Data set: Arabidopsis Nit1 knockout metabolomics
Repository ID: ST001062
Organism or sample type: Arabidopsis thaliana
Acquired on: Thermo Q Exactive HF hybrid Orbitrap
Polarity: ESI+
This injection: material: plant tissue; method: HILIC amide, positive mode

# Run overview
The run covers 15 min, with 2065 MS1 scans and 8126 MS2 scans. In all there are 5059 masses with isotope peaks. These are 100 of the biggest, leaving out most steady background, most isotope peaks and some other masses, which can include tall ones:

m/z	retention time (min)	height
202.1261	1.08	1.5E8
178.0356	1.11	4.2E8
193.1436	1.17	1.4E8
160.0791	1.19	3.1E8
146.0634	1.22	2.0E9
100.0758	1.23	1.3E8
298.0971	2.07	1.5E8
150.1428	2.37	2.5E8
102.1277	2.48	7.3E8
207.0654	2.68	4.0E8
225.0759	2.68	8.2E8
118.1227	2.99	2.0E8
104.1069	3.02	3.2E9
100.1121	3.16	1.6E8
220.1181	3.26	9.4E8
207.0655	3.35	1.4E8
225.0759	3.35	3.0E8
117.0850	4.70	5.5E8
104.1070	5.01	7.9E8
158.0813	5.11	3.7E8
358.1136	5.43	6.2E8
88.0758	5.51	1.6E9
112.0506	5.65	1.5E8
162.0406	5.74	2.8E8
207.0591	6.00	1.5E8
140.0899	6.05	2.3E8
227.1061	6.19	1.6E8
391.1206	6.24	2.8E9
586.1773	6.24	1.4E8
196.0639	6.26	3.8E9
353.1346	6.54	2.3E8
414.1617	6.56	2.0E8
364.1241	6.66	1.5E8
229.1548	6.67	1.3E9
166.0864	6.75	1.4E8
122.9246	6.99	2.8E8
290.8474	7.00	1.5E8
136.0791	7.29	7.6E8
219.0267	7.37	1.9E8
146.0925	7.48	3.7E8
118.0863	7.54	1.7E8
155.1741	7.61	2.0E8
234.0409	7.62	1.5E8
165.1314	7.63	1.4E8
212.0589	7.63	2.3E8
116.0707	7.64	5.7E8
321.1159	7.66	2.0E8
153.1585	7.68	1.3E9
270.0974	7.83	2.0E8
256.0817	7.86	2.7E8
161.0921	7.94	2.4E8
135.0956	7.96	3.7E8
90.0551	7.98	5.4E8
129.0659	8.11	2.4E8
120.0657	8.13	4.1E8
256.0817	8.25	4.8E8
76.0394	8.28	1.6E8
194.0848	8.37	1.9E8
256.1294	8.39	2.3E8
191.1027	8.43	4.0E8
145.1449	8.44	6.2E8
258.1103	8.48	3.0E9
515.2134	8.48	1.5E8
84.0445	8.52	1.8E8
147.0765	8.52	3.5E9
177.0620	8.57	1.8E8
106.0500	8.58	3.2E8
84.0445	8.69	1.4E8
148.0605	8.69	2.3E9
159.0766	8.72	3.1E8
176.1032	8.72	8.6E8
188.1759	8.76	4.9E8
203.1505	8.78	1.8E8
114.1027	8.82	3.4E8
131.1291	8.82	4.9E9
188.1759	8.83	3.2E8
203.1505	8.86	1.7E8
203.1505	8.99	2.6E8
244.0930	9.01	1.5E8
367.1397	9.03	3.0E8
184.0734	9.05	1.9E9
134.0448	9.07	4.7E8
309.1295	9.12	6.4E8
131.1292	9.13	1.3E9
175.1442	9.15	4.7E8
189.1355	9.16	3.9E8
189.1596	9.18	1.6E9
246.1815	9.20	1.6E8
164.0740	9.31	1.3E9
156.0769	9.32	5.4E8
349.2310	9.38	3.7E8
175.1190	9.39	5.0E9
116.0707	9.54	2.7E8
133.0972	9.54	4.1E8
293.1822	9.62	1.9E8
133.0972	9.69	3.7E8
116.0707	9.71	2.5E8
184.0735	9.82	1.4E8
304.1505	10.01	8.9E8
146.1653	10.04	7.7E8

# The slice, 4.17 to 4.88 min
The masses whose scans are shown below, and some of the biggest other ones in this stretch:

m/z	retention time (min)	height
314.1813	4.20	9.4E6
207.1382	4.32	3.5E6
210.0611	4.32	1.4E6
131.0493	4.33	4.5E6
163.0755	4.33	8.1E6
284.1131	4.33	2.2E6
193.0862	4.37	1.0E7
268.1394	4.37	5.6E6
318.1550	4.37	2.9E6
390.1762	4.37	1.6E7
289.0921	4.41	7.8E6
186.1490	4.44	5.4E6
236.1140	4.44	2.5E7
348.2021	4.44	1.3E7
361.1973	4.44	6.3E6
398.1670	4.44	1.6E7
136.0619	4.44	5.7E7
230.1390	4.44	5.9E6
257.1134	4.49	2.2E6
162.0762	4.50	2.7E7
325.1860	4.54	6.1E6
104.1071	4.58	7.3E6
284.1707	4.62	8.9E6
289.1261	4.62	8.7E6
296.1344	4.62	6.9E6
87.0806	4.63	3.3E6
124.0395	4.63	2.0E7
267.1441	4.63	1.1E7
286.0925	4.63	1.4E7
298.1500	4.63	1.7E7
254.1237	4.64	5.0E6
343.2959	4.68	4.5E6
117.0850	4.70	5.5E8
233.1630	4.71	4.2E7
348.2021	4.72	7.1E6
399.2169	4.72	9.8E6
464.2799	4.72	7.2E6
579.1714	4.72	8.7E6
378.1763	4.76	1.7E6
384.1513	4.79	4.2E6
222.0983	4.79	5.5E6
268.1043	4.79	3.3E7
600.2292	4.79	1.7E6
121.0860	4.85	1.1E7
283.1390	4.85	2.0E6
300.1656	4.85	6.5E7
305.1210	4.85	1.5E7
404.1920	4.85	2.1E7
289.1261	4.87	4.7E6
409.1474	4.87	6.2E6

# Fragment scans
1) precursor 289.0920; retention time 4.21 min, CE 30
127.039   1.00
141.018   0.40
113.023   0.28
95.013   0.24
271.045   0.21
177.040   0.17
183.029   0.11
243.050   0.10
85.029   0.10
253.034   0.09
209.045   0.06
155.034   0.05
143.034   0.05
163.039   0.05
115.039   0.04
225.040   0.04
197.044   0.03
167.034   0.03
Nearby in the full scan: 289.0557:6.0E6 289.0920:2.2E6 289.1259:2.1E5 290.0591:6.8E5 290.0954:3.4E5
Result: Composition C12H17O8+; not identified further. Estimated probability 1.00.
Annotated peaks:
m/z 85.029 C4H5O2+
m/z 95.013 C5H3O2+
m/z 113.023 C5H5O3+
m/z 127.039 C6H7O3+
m/z 141.018 C6H5O4+
m/z 143.034 C6H7O4+
m/z 155.034 C7H7O4+
m/z 163.039 C9H7O3+
m/z 177.040 C6H9O6+
m/z 183.029 C8H7O5+
m/z 209.045 C10H9O5+
m/z 243.050 C10H11O7+

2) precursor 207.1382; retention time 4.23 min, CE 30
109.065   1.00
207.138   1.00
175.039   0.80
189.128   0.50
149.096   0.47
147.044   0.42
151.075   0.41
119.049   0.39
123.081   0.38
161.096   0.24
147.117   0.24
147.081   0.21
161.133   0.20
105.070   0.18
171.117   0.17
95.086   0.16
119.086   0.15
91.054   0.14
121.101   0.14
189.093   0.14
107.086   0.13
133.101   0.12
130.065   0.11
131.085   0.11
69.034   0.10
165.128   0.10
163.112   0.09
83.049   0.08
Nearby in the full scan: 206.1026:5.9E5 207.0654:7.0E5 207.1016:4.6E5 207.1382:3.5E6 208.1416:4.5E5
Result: C13H19O2+; most likely C13H18O2 as [M+H]+. No structure assigned. Estimated probability 0.75.
Annotated peaks:
m/z 69.034 C4H5O+
m/z 83.049 C5H7O+
m/z 91.054 C7H7+
m/z 95.086 C7H11+
m/z 105.070 C8H9+
m/z 107.086 C8H11+
m/z 109.065 C7H9O+
m/z 119.049 C8H7O+
m/z 119.086 C9H11+
m/z 121.101 C9H13+
m/z 123.081 C8H11O+
m/z 131.085 C10H11+
m/z 133.101 C10H13+
m/z 147.081 C10H11O+
m/z 147.117 C11H15+
m/z 149.096 C10H13O+
m/z 151.075 C9H11O2+
m/z 161.096 C11H13O+
m/z 161.133 C12H17+
m/z 163.112 C11H15O+
m/z 165.128 C11H17O+
m/z 171.117 C13H15+
m/z 189.128 C13H17O+
m/z 207.138 precursor
Candidates for C13H18O2 [M+H]+, with the chance of each:
CC1=CCC2(O1)C(C)=CC(=O)CC2(C)C, p=0.08
3,5,5-trimethyl-4-[(E)-3-oxobut-1-enyl]cyclohex-2-en-1-one, CC(=O)C=CC1C(C)=CC(=O)CC1(C)C, p=0.08
CC1=CC2=CCC(C)(C)C2(O)CC(=O)C1, p=0.04
other, p=0.80

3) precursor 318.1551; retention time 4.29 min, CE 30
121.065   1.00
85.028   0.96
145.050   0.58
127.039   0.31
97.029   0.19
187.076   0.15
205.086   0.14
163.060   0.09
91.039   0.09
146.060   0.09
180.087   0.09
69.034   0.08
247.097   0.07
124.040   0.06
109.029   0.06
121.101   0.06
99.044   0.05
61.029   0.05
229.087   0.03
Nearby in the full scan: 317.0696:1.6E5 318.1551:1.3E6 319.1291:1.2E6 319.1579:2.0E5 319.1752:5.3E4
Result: [M+NH4]+ of C14H20O7; a weak lead is Salidroside, OCC1OC(OCCc2ccc(O)cc2)C(O)C(O)C1O or something close to it. Estimated probability 0.69. Class: Organooxygen compounds.
Annotated peaks:
m/z 61.029 C2H5O2+
m/z 69.034 C4H5O+
m/z 85.028 C4H5O2+
m/z 91.039 C3H7O3+
m/z 97.029 C5H5O2+
m/z 99.044 C5H7O2+
m/z 109.029 C6H5O2+
m/z 121.065 C8H9O+
m/z 121.101 C9H13+
m/z 127.039 C6H7O3+
m/z 145.050 C6H9O4+
m/z 163.060 C6H11O5+
m/z 180.087 C6H14NO5+
m/z 187.076 C12H11O2+
m/z 205.086 C12H13O3+
m/z 247.097 C14H15O4+

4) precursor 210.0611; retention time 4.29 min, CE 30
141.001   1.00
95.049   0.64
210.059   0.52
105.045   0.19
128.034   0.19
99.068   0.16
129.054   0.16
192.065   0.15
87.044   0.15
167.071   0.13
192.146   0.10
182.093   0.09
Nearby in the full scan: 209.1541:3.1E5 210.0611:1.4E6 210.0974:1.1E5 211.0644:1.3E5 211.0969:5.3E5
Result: No confident match or formula.

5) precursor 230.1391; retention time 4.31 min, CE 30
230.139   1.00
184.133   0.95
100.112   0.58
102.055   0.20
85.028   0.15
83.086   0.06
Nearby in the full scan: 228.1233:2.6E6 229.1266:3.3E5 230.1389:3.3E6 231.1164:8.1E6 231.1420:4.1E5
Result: Tentatively 2-(cyclohexylamino)pentanedioic acid, O=C(O)CCC(NC1CCCCC1)C(=O)O (C11H19NO4, [M+H]+). Estimated probability 0.61.
Annotated peaks:
m/z 83.086 C6H11+
m/z 85.028 C4H5O2+
m/z 100.112 C6H14N+
m/z 102.055 C4H8NO2+
m/z 184.133 C10H18NO2+
m/z 230.139 precursor
Candidates for C11H19NO4 [M+H]+, with the chance of each:
2-(cyclohexylamino)pentanedioic acid, O=C(O)CCC(NC1CCCCC1)C(=O)O, p=0.61
other, p=0.39

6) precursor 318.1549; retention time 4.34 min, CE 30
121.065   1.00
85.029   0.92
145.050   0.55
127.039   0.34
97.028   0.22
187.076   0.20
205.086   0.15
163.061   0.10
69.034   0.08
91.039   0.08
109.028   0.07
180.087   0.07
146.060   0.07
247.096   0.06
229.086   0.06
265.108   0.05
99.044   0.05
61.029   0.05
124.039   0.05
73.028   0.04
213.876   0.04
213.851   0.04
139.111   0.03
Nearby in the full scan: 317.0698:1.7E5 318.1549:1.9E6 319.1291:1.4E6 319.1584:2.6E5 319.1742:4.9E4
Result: [M+NH4]+ of C14H20O7; a weak lead is Salidroside, OCC1OC(OCCc2ccc(O)cc2)C(O)C(O)C1O or something close to it. Estimated probability 0.69. Class: Organooxygen compounds.
Annotated peaks:
m/z 61.029 C2H5O2+
m/z 69.034 C4H5O+
m/z 73.028 C3H5O2+
m/z 85.029 C4H5O2+
m/z 91.039 C3H7O3+
m/z 97.028 C5H5O2+
m/z 99.044 C5H7O2+
m/z 109.028 C6H5O2+
m/z 121.065 C8H9O+
m/z 127.039 C6H7O3+
m/z 145.050 C6H9O4+
m/z 163.061 C6H11O5+
m/z 180.087 C6H14NO5+
m/z 187.076 C12H11O2+
m/z 205.086 C12H13O3+
m/z 229.086 C14H13O3+
m/z 247.096 C14H15O4+
m/z 265.108 C14H17O5+

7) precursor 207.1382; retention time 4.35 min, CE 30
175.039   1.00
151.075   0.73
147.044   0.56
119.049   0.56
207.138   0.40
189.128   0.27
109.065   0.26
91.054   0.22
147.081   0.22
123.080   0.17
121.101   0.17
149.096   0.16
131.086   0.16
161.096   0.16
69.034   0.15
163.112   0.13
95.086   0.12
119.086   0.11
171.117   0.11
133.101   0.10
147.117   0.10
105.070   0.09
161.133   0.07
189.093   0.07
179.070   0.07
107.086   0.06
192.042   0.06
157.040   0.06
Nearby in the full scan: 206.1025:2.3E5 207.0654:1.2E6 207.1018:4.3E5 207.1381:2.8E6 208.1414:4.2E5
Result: Composition C13H19O2+; not identified further. Estimated probability 0.98.
Annotated peaks:
m/z 69.034 C4H5O+
m/z 91.054 C7H7+
m/z 95.086 C7H11+
m/z 105.070 C8H9+
m/z 107.086 C8H11+
m/z 109.065 C7H9O+
m/z 119.049 C8H7O+
m/z 119.086 C9H11+
m/z 121.101 C9H13+
m/z 123.080 C8H11O+
m/z 131.086 C10H11+
m/z 133.101 C10H13+
m/z 147.081 C10H11O+
m/z 147.117 C11H15+
m/z 149.096 C10H13O+
m/z 151.075 C9H11O2+
m/z 161.096 C11H13O+
m/z 161.133 C12H17+
m/z 163.112 C11H15O+
m/z 171.117 C13H15+
m/z 189.128 C13H17O+
m/z 207.138 precursor
Candidates for C13H18O2 [M+H]+, with the chance of each:
3,5,5-trimethyl-4-[(E)-3-oxobut-1-enyl]cyclohex-2-en-1-one, CC(=O)C=CC1C(C)=CC(=O)CC1(C)C, p=0.08
4-Oxo-b-ionone, CC(=O)C=CC1=C(C)C(=O)CCC1(C)C, p=0.03
other, p=0.89

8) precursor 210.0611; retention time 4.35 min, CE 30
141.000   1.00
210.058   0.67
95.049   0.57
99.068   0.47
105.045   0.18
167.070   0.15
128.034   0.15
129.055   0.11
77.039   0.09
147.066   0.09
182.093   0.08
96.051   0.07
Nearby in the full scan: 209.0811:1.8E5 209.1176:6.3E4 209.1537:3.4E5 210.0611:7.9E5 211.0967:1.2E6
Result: By mass alone: 147.066 C7H7N4+.

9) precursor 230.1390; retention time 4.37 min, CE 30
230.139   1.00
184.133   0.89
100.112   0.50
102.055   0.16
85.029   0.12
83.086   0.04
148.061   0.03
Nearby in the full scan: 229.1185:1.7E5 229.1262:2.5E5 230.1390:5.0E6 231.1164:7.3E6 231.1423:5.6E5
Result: Tentatively 2-(cyclohexylamino)pentanedioic acid, O=C(O)CCC(NC1CCCCC1)C(=O)O (C11H19NO4, [M+H]+). Estimated probability 0.61.
Annotated peaks:
m/z 85.029 C4H5O2+
m/z 100.112 C6H14N+
m/z 102.055 C4H8NO2+
m/z 184.133 C10H18NO2+
m/z 230.139 precursor
Candidates for C11H19NO4 [M+H]+, with the chance of each:
2-(cyclohexylamino)pentanedioic acid, O=C(O)CCC(NC1CCCCC1)C(=O)O, p=0.61
other, p=0.39

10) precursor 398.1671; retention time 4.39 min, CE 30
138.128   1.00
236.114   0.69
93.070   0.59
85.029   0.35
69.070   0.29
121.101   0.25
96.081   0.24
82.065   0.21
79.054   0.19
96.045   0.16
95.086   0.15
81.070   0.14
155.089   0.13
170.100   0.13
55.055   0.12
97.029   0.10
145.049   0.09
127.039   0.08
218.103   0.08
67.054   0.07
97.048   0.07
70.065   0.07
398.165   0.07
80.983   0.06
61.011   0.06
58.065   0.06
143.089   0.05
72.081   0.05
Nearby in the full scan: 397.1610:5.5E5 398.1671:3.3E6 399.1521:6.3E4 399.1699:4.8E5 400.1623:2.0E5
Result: [M+H]+ of C16H31NO6S2; a weak lead is 8-methylthiooctylglucosinolate, CSCCCCCCCCC(=NO)SC1OC(CO)C(O)C(O)C1O or something close to it. Estimated probability 0.63. Class: Organooxygen compounds.
Annotated peaks:
m/z 55.055 C4H7+
m/z 58.065 C3H8N+
m/z 61.011 C2H5S+
m/z 67.054 C5H7+
m/z 69.070 C5H9+
m/z 70.065 C4H8N+
m/z 72.081 C4H10N+
m/z 79.054 C6H7+
m/z 81.070 C6H9+
m/z 82.065 C5H8N+
m/z 85.029 C4H5O2+
m/z 93.070 C7H9+
m/z 95.086 C7H11+
m/z 96.045 C5H6NO+
m/z 96.081 C6H10N+
m/z 97.029 C5H5O2+
m/z 121.101 C9H13+
m/z 127.039 C6H7O3+
m/z 138.128 C9H16N+
m/z 143.089 C8H15S+
m/z 145.049 C6H9O4+
m/z 155.089 C9H15S+
m/z 170.100 C9H16NS+
m/z 218.103 C10H20NS2+
m/z 236.114 C10H22NOS2+
m/z 398.165 precursor
Candidates for C16H31NO6S2 [M+H]+, with the chance of each:
8-methylthiooctylglucosinolate, CSCCCCCCCCC(=NO)SC1OC(CO)C(O)C(O)C1O, p=0.32
other, p=0.68

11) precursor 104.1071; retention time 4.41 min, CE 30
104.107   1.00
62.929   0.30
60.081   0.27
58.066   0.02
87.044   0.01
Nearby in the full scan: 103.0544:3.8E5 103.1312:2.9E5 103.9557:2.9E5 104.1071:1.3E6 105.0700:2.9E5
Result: [M]+ of C5H14NO, probably Choline, C[N+](C)(C)CCO.

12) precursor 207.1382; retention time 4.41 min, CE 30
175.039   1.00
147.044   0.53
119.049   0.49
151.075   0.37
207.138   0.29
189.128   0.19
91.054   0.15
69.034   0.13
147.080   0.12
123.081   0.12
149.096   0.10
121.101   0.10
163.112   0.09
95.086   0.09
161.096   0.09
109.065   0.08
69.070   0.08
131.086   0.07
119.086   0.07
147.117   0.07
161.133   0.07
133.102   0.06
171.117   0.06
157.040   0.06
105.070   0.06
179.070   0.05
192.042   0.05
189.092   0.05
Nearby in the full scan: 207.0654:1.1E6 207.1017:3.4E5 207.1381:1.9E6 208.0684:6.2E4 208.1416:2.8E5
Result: Composition C13H19O2+; not identified further. Estimated probability 0.98.
Annotated peaks:
m/z 69.034 C4H5O+
m/z 69.070 C5H9+
m/z 91.054 C7H7+
m/z 95.086 C7H11+
m/z 105.070 C8H9+
m/z 109.065 C7H9O+
m/z 119.049 C8H7O+
m/z 119.086 C9H11+
m/z 121.101 C9H13+
m/z 123.081 C8H11O+
m/z 131.086 C10H11+
m/z 133.102 C10H13+
m/z 147.080 C10H11O+
m/z 147.117 C11H15+
m/z 149.096 C10H13O+
m/z 151.075 C9H11O2+
m/z 161.096 C11H13O+
m/z 161.133 C12H17+
m/z 163.112 C11H15O+
m/z 171.117 C13H15+
m/z 189.128 C13H17O+
m/z 207.138 precursor
Candidates for C13H18O2 [M+H]+, with the chance of each:
3,5,5-trimethyl-4-[(E)-3-oxobut-1-enyl]cyclohex-2-en-1-one, CC(=O)C=CC1C(C)=CC(=O)CC1(C)C, p=0.08
4-Oxo-b-ionone, CC(=O)C=CC1=C(C)C(=O)CCC1(C)C, p=0.03
other, p=0.89

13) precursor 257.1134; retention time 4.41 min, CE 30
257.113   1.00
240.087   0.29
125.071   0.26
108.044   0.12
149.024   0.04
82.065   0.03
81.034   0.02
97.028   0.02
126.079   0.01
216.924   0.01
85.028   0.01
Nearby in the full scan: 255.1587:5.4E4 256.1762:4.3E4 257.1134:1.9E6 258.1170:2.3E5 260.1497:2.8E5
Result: Tentatively 1-(beta-Ribofuranosyl)-1,4-dihydronicotinamide, NC(=O)C1=CN(C2OC(CO)C(O)C2O)C=CC1 (C11H16N2O5, [M+H]+). Estimated probability 0.59.
Annotated peaks:
m/z 81.034 C5H5O+
m/z 82.065 C5H8N+
m/z 97.028 C5H5O2+
m/z 108.044 C6H6NO+
m/z 125.071 C6H9N2O+
m/z 149.024 C8H5O3+
m/z 240.087 C11H14NO5+
m/z 257.113 precursor
Candidates for C11H16N2O5 [M+H]+, with the chance of each:
1-(beta-Ribofuranosyl)-1,4-dihydronicotinamide, NC(=O)C1=CN(C2OC(CO)C(O)C2O)C=CC1, p=0.59
NC(=O)C1=CN(C2(O)COC(CO)C2O)C=CC1, p=0.03
other, p=0.38

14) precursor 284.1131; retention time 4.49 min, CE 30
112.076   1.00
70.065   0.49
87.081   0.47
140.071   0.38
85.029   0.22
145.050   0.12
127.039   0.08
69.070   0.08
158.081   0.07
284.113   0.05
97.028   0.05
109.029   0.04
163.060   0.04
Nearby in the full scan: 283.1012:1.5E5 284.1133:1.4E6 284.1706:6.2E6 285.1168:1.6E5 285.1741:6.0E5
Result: Composition C13H18NO6+; not identified further. Estimated probability 0.96.
Annotated peaks:
m/z 69.070 C5H9+
m/z 70.065 C4H8N+
m/z 85.029 C4H5O2+
m/z 87.081 C5H11O+
m/z 97.028 C5H5O2+
m/z 109.029 C6H5O2+
m/z 112.076 C6H10NO+
m/z 127.039 C6H7O3+
m/z 140.071 C7H10NO2+
m/z 145.050 C6H9O4+
m/z 158.081 C7H12NO3+
m/z 284.113 precursor
Candidates for C13H21NO8 [M+H-2H2O]+, with the chance of each:
CC(=O)N1CCCC1C(=O)OC1OC(CO)C(O)C(O)C1O (in silico), p=0.11
other, p=0.89

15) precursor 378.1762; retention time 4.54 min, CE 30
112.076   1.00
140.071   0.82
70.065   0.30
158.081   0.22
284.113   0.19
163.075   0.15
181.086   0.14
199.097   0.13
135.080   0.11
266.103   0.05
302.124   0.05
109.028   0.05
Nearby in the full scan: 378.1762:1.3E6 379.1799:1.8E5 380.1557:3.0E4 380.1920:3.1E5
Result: Composition C16H28NO9+; not identified further. Estimated probability 0.97. Class: Carboxylic acids and derivatives.
Annotated peaks:
m/z 70.065 C4H8N+
m/z 109.028 C6H5O2+
m/z 112.076 C6H10NO+
m/z 135.080 C9H11O+
m/z 140.071 C7H10NO2+
m/z 158.081 C7H12NO3+
m/z 163.075 C10H11O2+
m/z 181.086 C10H13O3+
m/z 199.097 C10H15O4+
m/z 266.103 C13H16NO5+
m/z 284.113 C13H18NO6+
m/z 302.124 C13H20NO7+

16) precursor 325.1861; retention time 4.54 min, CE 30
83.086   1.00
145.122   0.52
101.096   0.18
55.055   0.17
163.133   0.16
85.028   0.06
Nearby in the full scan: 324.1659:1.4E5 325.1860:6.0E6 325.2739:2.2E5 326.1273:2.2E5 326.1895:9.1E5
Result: C14H29O8+; most likely C14H28O8 as [M+H]+. No structure assigned. Estimated probability 0.90.
Annotated peaks:
m/z 55.055 C4H7+
m/z 83.086 C6H11+
m/z 85.028 C4H5O2+
m/z 101.096 C6H13O+
m/z 145.122 C8H17O2+
m/z 163.133 C8H19O3+

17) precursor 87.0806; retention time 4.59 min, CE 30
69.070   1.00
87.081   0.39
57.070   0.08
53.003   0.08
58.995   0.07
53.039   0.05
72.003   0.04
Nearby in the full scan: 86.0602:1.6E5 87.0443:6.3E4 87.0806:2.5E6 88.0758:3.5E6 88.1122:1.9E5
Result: C5H11O+; most likely C5H10O as [M+H]+. No structure assigned. Estimated probability 0.98.
Annotated peaks:
m/z 53.039 C4H5+
m/z 57.070 C4H9+
m/z 69.070 C5H9+
m/z 87.081 precursor
Candidates for C5H10O [M+H]+, with the chance of each:
Cyclopentanol, OC1CCCC1, p=0.13
2-Methyltetrahydrofuran, CC1CCCO1, p=0.05
Isoprenol, C=C(C)CCO, p=0.04
Tetrahydropyran, C1CCOCC1, p=0.03
other, p=0.75

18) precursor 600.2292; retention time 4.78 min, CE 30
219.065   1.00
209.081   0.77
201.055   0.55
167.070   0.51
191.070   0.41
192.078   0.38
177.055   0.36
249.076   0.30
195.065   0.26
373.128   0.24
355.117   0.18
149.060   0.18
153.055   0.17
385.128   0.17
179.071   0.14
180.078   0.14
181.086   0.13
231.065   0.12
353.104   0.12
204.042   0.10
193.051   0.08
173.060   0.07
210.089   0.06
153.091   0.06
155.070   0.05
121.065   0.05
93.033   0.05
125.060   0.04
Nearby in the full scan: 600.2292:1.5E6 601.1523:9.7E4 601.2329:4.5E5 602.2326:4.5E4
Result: C27H38NO14+; most likely C27H34O14 as [M+NH4]+. No structure assigned. Estimated probability 1.00.
Annotated peaks:
m/z 93.033 C6H5O+
m/z 121.065 C8H9O+
m/z 125.060 C7H9O2+
m/z 149.060 C9H9O2+
m/z 153.055 C8H9O3+
m/z 153.091 C9H13O2+
m/z 155.070 C8H11O3+
m/z 167.070 C9H11O3+
m/z 173.060 C11H9O2+
m/z 177.055 C10H9O3+
m/z 179.071 C10H11O3+
m/z 180.078 C10H12O3+•
m/z 181.086 C10H13O3+
m/z 191.070 C11H11O3+
m/z 192.078 C11H12O3+•
m/z 195.065 C10H11O4+
m/z 201.055 C12H9O3+
m/z 209.081 C11H13O4+
m/z 219.065 C12H11O4+
m/z 231.065 C13H11O4+
m/z 249.076 C13H13O5+
m/z 373.128 C20H21O7+

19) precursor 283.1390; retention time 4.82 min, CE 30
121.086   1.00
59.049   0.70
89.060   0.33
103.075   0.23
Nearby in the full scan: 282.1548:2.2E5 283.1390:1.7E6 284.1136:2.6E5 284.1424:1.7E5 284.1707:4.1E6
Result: C11H23O8+; most likely C11H22O8 as [M+H]+. No structure assigned. Estimated probability 0.99.
Annotated peaks:
m/z 59.049 C3H7O+
m/z 89.060 C4H9O2+
m/z 103.075 C5H11O2+
m/z 121.086 C5H13O3+

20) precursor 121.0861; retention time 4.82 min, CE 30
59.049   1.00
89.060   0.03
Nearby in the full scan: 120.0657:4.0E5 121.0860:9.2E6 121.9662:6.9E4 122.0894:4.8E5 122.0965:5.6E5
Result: C5H13O3+; most likely C5H12O3 as [M+H]+. No structure assigned. Estimated probability 0.99.
Annotated peaks:
m/z 59.049 C3H7O+
Candidates for C5H12O3 [M+H]+, with the chance of each:
2-(2-Methoxyethoxy)ethanol, COCCOCCO, p=0.44
other, p=0.56

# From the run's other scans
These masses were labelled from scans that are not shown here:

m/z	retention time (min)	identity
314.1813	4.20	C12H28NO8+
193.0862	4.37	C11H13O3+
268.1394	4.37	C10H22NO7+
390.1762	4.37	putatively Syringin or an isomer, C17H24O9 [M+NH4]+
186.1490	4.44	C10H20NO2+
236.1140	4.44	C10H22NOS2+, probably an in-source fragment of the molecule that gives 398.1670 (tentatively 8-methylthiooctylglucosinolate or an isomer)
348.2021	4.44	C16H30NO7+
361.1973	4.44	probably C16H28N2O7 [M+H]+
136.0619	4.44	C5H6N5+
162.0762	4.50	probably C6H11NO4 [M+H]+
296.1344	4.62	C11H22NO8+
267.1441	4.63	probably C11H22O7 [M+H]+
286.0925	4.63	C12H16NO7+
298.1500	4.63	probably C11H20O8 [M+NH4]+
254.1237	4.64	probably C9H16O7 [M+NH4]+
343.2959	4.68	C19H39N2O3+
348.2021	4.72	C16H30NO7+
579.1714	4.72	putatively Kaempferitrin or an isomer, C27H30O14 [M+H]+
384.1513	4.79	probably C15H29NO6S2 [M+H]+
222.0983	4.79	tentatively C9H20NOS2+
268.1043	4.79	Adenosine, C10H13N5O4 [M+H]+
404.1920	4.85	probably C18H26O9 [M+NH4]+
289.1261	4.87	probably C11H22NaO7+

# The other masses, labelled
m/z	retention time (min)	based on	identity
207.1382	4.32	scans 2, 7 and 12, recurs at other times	probably C13H18O2 [M+H]+ (perhaps background, or a peak's tail)
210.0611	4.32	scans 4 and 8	unlabelled
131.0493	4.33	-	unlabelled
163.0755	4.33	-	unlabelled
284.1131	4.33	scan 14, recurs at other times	C13H18NO6+ (perhaps background, or a peak's tail)
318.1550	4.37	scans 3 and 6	tentatively Salidroside or an isomer, C14H20O7 [M+NH4]+
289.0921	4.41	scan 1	C12H17O8+
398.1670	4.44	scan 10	tentatively 8-methylthiooctylglucosinolate or an isomer, C16H31NO6S2 [M+H]+
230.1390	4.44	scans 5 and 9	tentatively 2-(cyclohexylamino)pentanedioic acid, C11H19NO4 [M+H]+
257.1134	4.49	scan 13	tentatively 1-(beta-Ribofuranosyl)-1,4-dihydronicotinamide, C11H16N2O5 [M+H]+
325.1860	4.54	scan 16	probably C14H28O8 [M+H]+
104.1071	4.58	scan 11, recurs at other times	likely Choline, C5H14NO [M]+ (perhaps background, or a peak's tail)
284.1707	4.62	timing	probably [M+NH4]+ of the molecule that gives 267.1441 (C11H22O7)
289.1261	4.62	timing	probably [M+Na]+ of the molecule that gives 267.1441 (C11H22O7)
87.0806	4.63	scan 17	probably C5H10O [M+H]+
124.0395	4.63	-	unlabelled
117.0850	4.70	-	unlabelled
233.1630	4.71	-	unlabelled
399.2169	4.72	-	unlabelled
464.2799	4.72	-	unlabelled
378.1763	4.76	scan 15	C16H28NO9+
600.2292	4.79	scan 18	probably C27H34O14 [M+NH4]+
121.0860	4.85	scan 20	probably C5H12O3 [M+H]+
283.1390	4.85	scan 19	probably C11H22O8 [M+H]+
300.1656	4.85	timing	probably [M+NH4]+ of the molecule that gives 283.1390 (C11H22O8)
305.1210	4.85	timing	probably [M+Na]+ of the molecule that gives 283.1390 (C11H22O8)
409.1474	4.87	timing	probably [M+Na]+ of the molecule that gives 404.1920 (C18H26O9)

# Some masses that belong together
- At 4.44 min, 2 masses probably come from one molecule, tentatively 8-methylthiooctylglucosinolate or an isomer (C16H31NO6S2): 398.1670 [M+H]+ and 236.1140 fragment.
- At 4.63 min, 3 masses probably come from one molecule, C11H22O7: 267.1441 [M+H]+, 289.1261 [M+Na]+ and 284.1707 [M+NH4]+.
- At 4.85 min, 3 masses probably come from one molecule, C11H22O8: 283.1390 [M+H]+, 305.1210 [M+Na]+ and 300.1656 [M+NH4]+.
- At 4.85 min, 2 masses probably come from one molecule, C18H26O9: 404.1920 [M+NH4]+ and 409.1474 [M+Na]+.